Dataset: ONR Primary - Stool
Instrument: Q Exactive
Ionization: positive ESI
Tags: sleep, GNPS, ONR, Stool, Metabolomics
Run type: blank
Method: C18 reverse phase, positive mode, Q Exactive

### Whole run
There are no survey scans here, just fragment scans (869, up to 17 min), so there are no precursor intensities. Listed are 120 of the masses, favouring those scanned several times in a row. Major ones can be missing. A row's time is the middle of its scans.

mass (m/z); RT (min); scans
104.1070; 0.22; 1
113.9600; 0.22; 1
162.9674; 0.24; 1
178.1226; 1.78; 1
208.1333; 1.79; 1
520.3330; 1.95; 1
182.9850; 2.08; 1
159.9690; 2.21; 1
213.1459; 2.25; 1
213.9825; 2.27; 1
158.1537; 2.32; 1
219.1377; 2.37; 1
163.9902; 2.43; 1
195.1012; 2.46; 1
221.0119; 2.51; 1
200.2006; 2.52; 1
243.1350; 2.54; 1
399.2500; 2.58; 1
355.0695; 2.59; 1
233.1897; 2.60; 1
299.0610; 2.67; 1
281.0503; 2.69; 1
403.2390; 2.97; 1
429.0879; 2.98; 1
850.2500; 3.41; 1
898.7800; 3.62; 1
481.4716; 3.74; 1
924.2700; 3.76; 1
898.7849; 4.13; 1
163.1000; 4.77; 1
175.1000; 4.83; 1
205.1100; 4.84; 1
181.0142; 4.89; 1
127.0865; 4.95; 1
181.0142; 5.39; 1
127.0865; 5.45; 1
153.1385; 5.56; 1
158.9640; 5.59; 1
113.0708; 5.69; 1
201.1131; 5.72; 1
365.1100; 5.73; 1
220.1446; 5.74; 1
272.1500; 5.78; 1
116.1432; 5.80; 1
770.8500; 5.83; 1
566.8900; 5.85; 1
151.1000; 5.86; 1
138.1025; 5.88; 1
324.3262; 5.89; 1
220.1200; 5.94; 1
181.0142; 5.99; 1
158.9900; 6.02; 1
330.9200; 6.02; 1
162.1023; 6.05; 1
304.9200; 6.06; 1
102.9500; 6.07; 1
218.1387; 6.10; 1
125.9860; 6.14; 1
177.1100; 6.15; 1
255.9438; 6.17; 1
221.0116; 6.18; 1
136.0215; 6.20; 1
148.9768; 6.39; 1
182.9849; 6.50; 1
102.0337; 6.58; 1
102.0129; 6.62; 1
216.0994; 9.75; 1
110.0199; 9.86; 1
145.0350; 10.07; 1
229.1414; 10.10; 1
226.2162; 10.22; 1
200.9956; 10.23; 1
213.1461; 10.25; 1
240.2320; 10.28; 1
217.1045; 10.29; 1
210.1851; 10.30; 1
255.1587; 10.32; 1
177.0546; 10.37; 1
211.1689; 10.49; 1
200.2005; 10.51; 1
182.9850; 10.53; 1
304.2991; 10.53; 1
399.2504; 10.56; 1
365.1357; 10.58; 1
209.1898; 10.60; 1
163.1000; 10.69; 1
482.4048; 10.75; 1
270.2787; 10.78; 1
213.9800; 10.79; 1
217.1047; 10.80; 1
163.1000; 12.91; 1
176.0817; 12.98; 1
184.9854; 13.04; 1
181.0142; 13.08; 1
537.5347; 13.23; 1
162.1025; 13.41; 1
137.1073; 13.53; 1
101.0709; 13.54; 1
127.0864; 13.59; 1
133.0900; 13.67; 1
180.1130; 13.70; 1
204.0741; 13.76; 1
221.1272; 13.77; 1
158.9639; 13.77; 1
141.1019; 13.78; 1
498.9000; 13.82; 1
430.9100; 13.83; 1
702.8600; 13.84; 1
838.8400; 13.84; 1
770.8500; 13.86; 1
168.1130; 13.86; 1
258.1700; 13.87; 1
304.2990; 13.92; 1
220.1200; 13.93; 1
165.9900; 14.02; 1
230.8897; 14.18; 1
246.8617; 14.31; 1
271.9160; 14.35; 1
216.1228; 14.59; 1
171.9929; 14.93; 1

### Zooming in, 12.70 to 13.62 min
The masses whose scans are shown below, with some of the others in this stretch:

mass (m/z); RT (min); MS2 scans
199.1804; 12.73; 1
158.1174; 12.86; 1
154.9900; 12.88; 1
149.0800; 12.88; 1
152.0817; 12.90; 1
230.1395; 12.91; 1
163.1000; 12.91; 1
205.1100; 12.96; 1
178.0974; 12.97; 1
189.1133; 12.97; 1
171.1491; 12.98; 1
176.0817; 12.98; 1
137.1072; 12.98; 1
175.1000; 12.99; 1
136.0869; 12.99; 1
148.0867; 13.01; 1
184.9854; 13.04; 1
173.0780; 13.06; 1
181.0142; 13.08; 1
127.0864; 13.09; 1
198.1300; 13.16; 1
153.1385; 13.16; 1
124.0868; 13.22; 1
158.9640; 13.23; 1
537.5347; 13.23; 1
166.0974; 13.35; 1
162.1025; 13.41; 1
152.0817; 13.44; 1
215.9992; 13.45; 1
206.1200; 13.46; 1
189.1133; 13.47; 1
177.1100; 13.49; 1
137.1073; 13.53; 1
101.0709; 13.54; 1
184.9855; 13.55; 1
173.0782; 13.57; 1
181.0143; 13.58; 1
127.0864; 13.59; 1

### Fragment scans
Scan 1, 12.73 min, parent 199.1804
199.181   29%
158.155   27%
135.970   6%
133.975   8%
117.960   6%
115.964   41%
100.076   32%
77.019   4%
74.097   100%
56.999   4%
Best ion formula, uncertain: C11H23N2O+. This ion alone may not settle the call.
Peak formulas, by exact mass: m/z 74.097 C4H12N+; m/z 100.076 C5H10NO+ (loss of C6H13N); m/z 158.155 C9H20NO+ (loss of C2H3N); m/z 199.181 precursor

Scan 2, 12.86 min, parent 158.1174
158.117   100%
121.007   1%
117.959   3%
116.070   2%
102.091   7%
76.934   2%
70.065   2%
Composition C8H16NO2+; not identified further.
Peak formulas, by exact mass: m/z 70.065 C4H8N+ (loss of C4H8O2); m/z 102.091 C5H12NO+ (loss of C3H4O); m/z 116.070 C5H10NO2+ (loss of C3H6); m/z 158.117 precursor

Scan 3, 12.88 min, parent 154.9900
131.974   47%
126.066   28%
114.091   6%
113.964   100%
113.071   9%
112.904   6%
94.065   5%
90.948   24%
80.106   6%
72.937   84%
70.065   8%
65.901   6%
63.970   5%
Reads as inorganic or metal-containing ion.

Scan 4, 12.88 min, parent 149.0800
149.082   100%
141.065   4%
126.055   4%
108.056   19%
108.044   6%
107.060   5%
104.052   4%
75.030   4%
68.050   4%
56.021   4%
Fragments with one fitting formula: 107.060 C6H7N2+, 68.050 C4H6N+.

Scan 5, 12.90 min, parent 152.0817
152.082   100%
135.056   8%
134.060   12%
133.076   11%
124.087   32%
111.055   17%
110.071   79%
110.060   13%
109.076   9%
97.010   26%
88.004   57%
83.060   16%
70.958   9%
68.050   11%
Composition C7H10N3O+; not identified further.
Peak formulas, by exact mass: m/z 68.050 C4H6N+ (loss of C3H4N2O); m/z 83.060 C4H7N2+ (loss of C3H3NO); m/z 109.076 C6H9N2+ (loss of HNCO); m/z 110.060 C6H8NO+ (loss of CH2N2); m/z 110.071 C5H8N3+ (loss of C2H2O); m/z 111.055 C5H7N2O+ (loss of C2H3N); m/z 124.087 C6H10N3+ (loss of CO); m/z 135.056 C7H7N2O+ (loss of NH3); m/z 152.082 precursor

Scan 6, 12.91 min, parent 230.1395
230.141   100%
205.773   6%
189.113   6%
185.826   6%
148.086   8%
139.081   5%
Best ion formula, uncertain: C12H16N5+.

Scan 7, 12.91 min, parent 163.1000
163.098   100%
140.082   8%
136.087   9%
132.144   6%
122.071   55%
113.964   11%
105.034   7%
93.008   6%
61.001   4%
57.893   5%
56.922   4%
No confident match or formula.

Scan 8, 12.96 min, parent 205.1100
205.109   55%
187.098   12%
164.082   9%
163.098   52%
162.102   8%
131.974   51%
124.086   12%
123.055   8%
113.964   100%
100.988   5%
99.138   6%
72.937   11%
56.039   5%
Fragments with one fitting formula: 163.098 C8H11N4+, 162.102 C9H12N3+, 123.055 C6H7N2O+.

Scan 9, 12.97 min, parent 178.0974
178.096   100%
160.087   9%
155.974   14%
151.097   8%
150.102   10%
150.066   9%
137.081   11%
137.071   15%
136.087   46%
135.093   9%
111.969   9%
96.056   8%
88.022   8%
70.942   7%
Composition C9H12N3O+; not identified further.
Peak formulas, by exact mass: m/z 96.056 C4H6N3+ (loss of C5H6O); m/z 135.093 C8H11N2+ (loss of HNCO); m/z 136.087 C7H10N3+ (loss of C2H2O); m/z 137.071 C7H9N2O+ (loss of C2H3N); m/z 150.066 C7H8N3O+ (loss of C2H4); m/z 150.102 C8H12N3+ (loss of CO); m/z 160.087 C9H10N3+ (loss of H2O); m/z 178.096 precursor

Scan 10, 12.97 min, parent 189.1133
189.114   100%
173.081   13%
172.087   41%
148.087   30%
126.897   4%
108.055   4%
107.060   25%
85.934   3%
Composition C10H13N4+; not identified further.
Peak formulas, by exact mass: m/z 107.060 C6H7N2+ (loss of C4H6N2); m/z 108.055 C5H6N3+ (loss of C5H7N); m/z 148.087 C8H10N3+ (loss of C2H3N); m/z 172.087 C10H10N3+ (loss of NH3); m/z 189.114 precursor

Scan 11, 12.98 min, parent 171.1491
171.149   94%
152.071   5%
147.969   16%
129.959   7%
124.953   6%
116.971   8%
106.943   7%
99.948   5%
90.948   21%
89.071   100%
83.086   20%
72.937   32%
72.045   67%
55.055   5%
C9H19N2O+; most likely C9H18N2O as [M+H]+. No structure assigned.
Peak formulas, by exact mass: m/z 55.055 C4H7+; m/z 72.045 C3H6NO+ (loss of C6H13N); m/z 83.086 C6H11+ (loss of C3H8N2O); m/z 89.071 C3H9N2O+ (loss of C6H10); m/z 171.149 precursor
Structure candidates for C9H18N2O [M+H]+, most likely first: 3-Cyclohexyl-1,1-dimethylurea, CN(C)C(=O)NC1CCCCC1 0.29; none of these 0.71

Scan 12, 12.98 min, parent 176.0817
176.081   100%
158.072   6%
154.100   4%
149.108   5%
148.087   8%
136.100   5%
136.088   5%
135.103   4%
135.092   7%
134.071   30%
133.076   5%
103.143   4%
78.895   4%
Composition C9H10N3O+; not identified further.
Peak formulas, by exact mass: m/z 133.076 C8H9N2+ (loss of HNCO); m/z 134.071 C7H8N3+ (loss of C2H2O); m/z 148.087 C8H10N3+ (loss of CO); m/z 158.072 C9H8N3+ (loss of H2O); m/z 176.081 precursor

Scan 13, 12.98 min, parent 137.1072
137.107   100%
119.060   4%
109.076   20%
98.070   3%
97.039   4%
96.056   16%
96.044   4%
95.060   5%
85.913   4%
Composition C8H13N2+; not identified further.

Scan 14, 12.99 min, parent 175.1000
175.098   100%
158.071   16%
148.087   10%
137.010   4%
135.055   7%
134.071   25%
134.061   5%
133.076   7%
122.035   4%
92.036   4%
Composition C9H11N4+; not identified further.
Peak formulas, by exact mass: m/z 133.076 C8H9N2+ (loss of CH2N2); m/z 134.071 C7H8N3+ (loss of C2H3N); m/z 148.087 C8H10N3+ (loss of HCN); m/z 158.071 C9H8N3+ (loss of NH3); m/z 175.098 precursor

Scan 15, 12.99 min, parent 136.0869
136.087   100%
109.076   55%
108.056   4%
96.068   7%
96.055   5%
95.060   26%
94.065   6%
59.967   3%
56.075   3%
Composition C7H10N3+; not identified further.
Peak formulas, by exact mass: m/z 94.065 C6H8N+ (loss of CH2N2); m/z 95.060 C5H7N2+ (loss of C2H3N); m/z 96.055 C4H6N3+ (loss of C3H4); m/z 108.056 C5H6N3+ (loss of C2H4); m/z 109.076 C6H9N2+ (loss of HCN); m/z 136.087 precursor

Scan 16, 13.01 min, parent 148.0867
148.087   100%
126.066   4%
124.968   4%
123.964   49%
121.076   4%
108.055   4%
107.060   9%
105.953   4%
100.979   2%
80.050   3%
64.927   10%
C8H10N3+; most likely C8H9N3 as [M+H]+. No structure assigned.

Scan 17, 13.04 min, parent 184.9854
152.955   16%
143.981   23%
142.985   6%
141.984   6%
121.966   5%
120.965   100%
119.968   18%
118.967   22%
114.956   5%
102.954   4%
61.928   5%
Reads as inorganic or metal-containing ion.

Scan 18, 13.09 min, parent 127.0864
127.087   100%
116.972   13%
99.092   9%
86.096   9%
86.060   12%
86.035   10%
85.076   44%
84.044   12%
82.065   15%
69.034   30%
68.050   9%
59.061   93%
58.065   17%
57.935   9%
C6H11N2O+; most likely C6H10N2O as [M+H]+. No structure assigned.
Peak formulas, by exact mass: m/z 58.065 C3H8N+ (loss of C3H3NO); m/z 59.061 C2H7N2+ (loss of C4H4O); m/z 68.050 C4H6N+ (loss of C2H5NO); m/z 69.034 C4H5O+ (loss of C2H6N2); m/z 82.065 C5H8N+ (loss of CH3NO); m/z 84.044 C4H6NO+ (loss of C2H5N); m/z 85.076 C4H9N2+ (loss of C2H2O); m/z 86.060 C4H8NO+ (loss of C2H3N); m/z 99.092 C5H11N2+ (loss of CO); m/z 127.087 precursor
Structure candidates for C6H10N2O [M+H]+, most likely first: 2,4-dimethyl-4,5-dihydro-1H-pyrimidin-6-one, CC1=NC(C)CC(=O)N1 0.27; 2-methyl-1,4,5,6-tetrahydro-1,3-diazepin-7-one, CC1=NCCCC(=O)N1 0.06; none of these 0.67

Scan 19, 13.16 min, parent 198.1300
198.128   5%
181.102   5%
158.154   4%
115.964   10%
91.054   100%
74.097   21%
Composition C14H16N+; not identified further.
Peak formulas, by exact mass: m/z 91.054 C7H7+; m/z 181.102 C14H13+ (loss of NH3); m/z 198.128 precursor

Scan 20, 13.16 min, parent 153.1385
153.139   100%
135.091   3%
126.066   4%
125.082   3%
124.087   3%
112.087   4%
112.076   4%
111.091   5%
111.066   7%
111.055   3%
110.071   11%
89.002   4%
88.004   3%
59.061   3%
Best ion formula, uncertain: C9H17N2+. A better scan would help confirm this.

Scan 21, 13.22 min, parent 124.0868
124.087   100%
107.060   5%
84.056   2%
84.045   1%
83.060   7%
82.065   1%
Composition C6H10N3+; not identified further.
Peak formulas, by exact mass: m/z 82.065 C5H8N+ (loss of CH2N2); m/z 83.060 C4H7N2+ (loss of C2H3N); m/z 84.056 C3H6N3+ (loss of C3H4); m/z 107.060 C6H7N2+ (loss of NH3); m/z 124.087 precursor

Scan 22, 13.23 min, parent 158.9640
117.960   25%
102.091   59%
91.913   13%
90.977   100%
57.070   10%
Reads as salt cluster ion.

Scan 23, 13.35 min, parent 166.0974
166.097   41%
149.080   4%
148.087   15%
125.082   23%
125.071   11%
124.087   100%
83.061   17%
C8H12N3O+; most likely C8H11N3O as [M+H]+. No structure assigned.
Peak formulas, by exact mass: m/z 83.061 C4H7N2+ (loss of C4H5NO); m/z 124.087 C6H10N3+ (loss of C2H2O); m/z 125.071 C6H9N2O+ (loss of C2H3N); m/z 148.087 C8H10N3+ (loss of H2O); m/z 166.097 precursor
Structure candidates for C8H11N3O [M+H]+, most likely first: N-(2,5-dimethylpyrimidin-4-yl)acetamide, CC(=O)Nc1nc(C)ncc1C (in silico) 0.09; CC(=O)Nc1cnc(C)nc1C (in silico) 0.04; CC(=O)Nc1nc(C)cnc1C (in silico) 0.04; none of these 0.83

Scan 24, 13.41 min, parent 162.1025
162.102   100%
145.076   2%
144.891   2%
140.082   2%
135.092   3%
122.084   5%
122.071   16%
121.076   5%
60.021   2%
Composition C9H12N3+; not identified further.
Peak formulas, by exact mass: m/z 121.076 C7H9N2+ (loss of C2H3N); m/z 122.071 C6H8N3+ (loss of C3H4); m/z 122.084 C7H10N2+•; m/z 135.092 C8H11N2+ (loss of HCN); m/z 145.076 C9H9N2+ (loss of NH3); m/z 162.102 precursor

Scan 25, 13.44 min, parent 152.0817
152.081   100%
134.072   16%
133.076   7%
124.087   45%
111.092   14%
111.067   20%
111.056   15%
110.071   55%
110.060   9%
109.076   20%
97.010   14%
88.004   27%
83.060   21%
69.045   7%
Composition C7H10N3O+; not identified further.
Peak formulas, by exact mass: m/z 69.045 C3H5N2+ (loss of C4H5NO); m/z 83.060 C4H7N2+ (loss of C3H3NO); m/z 109.076 C6H9N2+ (loss of HNCO); m/z 110.060 C6H8NO+ (loss of CH2N2); m/z 110.071 C5H8N3+ (loss of C2H2O); m/z 111.056 C5H7N2O+ (loss of C2H3N); m/z 124.087 C6H10N3+ (loss of CO); m/z 134.072 C7H8N3+ (loss of H2O); m/z 152.081 precursor

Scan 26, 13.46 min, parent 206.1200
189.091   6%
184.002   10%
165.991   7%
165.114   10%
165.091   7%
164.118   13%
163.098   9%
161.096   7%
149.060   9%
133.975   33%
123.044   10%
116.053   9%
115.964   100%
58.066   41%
Fragments with one fitting formula: 58.066 C3H8N+.

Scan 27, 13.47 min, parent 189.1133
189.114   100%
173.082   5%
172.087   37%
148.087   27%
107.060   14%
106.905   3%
Composition C10H13N4+; not identified further.
Peak formulas, by exact mass: m/z 107.060 C6H7N2+ (loss of C4H6N2); m/z 148.087 C8H10N3+ (loss of C2H3N); m/z 172.087 C10H10N3+ (loss of NH3); m/z 173.082 C9H9N4+ (loss of CH4); m/z 189.114 precursor

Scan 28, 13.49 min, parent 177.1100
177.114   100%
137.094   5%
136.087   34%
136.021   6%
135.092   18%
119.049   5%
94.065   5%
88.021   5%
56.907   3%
Fragments with one fitting formula: 94.065 C6H8N+.

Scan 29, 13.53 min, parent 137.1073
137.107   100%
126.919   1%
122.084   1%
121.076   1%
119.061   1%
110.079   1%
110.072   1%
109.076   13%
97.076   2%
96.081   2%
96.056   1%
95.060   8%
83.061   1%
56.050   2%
Composition C8H13N2+; not identified further.
Peak formulas, by exact mass: m/z 56.050 C3H6N+ (loss of C5H7N); m/z 83.061 C4H7N2+ (loss of C4H6); m/z 95.060 C5H7N2+ (loss of C3H6); m/z 96.081 C6H10N+ (loss of C2H3N); m/z 97.076 C5H9N2+ (loss of C3H4); m/z 109.076 C6H9N2+ (loss of C2H4); m/z 121.076 C7H9N2+ (loss of CH4); m/z 137.107 precursor
Structure candidates for C8H12N2 [M+H]+, most likely first: 2-Isopropyl-5-methylpyrazine, Cc1cnc(C(C)C)cn1 0.28; 2-ethyl-3,5-dimethylpyrazine, CCc1ncc(C)nc1C 0.08; 2,3,5,6-Tetramethylpyrazine, Cc1nc(C)c(C)nc1C 0.06; 3-Ethyl-2,5-dimethylpyrazine, CCc1nc(C)cnc1C 0.04; none of these 0.54

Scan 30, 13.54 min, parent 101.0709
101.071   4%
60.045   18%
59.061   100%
C4H9N2O+; most likely C4H8N2O as [M+H]+. No structure assigned. Likely class: Carboxylic acids and derivatives.
Peak formulas, by exact mass: m/z 59.061 C2H7N2+ (loss of C2H2O); m/z 60.045 C2H6NO+ (loss of C2H3N); m/z 101.071 precursor
Structure candidates for C4H8N2O [M+H]+, most likely first: N-(1-aminoethylidene)acetamide, CC(=O)N=C(C)N 0.11; N-(methyliminomethyl)acetamide, CN=CNC(C)=O 0.05; none of these 0.84

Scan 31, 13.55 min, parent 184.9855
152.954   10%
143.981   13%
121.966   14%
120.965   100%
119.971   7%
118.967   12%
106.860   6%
Reads as inorganic or metal-containing ion.

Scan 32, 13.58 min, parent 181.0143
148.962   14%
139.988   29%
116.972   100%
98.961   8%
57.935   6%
Reads as inorganic or metal-containing ion.

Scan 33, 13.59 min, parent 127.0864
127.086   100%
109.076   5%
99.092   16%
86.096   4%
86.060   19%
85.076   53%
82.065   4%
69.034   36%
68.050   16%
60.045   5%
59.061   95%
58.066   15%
Composition C6H11N2O+; not identified further.
Peak formulas, by exact mass: m/z 58.066 C3H8N+ (loss of C3H3NO); m/z 59.061 C2H7N2+ (loss of C4H4O); m/z 60.045 C2H6NO+ (loss of C4H5N); m/z 68.050 C4H6N+ (loss of C2H5NO); m/z 69.034 C4H5O+ (loss of C2H6N2); m/z 82.065 C5H8N+ (loss of CH3NO); m/z 85.076 C4H9N2+ (loss of C2H2O); m/z 86.060 C4H8NO+ (loss of C2H3N); m/z 99.092 C5H11N2+ (loss of CO); m/z 109.076 C6H9N2+ (loss of H2O); m/z 127.086 precursor

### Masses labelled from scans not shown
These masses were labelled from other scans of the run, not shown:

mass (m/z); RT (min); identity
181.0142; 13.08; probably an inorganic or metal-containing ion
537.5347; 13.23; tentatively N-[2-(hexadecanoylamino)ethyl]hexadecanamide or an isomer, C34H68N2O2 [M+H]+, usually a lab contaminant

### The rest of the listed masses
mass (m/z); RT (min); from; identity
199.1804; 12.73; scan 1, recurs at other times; tentatively C11H23N2O+ (perhaps background, or a peak's tail)
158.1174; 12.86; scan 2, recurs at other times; C8H16NO2+ (perhaps background, or a peak's tail)
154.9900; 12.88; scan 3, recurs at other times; probably an inorganic or metal-containing ion (perhaps background, or a peak's tail)
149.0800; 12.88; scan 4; no label
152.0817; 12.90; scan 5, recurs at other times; C7H10N3O+ (perhaps background, or a peak's tail)
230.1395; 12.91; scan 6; tentatively C12H16N5+
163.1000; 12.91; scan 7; no label
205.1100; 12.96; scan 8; no label
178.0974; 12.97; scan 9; C9H12N3O+
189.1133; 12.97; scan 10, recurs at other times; C10H13N4+ (perhaps background, or a peak's tail)
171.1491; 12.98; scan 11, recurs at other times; probably C9H18N2O [M+H]+ (perhaps background, or a peak's tail)
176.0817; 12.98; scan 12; C9H10N3O+
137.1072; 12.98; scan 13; probably C8H13N2+
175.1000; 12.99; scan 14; C9H11N4+
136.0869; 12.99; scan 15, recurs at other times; C7H10N3+ (perhaps background, or a peak's tail)
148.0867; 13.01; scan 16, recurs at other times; probably C8H9N3 [M+H]+ (perhaps background, or a peak's tail)
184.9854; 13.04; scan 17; probably an inorganic or metal-containing ion
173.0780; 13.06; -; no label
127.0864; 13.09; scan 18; probably C6H10N2O [M+H]+
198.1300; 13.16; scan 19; C14H16N+
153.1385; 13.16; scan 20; tentatively C9H17N2+
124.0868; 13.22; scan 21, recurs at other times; C6H10N3+ (perhaps background, or a peak's tail)
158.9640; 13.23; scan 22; probably a salt cluster ion
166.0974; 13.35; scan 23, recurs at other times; probably C8H11N3O [M+H]+ (perhaps background, or a peak's tail)
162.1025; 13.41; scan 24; C9H12N3+
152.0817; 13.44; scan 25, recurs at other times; C7H10N3O+ (perhaps background, or a peak's tail)
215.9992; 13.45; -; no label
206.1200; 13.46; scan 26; no label
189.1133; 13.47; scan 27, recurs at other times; C10H13N4+ (perhaps background, or a peak's tail)
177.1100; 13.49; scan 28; no label
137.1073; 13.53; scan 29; C8H13N2+
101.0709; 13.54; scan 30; probably C4H8N2O [M+H]+
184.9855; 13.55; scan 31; probably an inorganic or metal-containing ion
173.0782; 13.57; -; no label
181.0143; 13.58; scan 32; probably an inorganic or metal-containing ion
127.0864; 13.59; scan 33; C6H11N2O+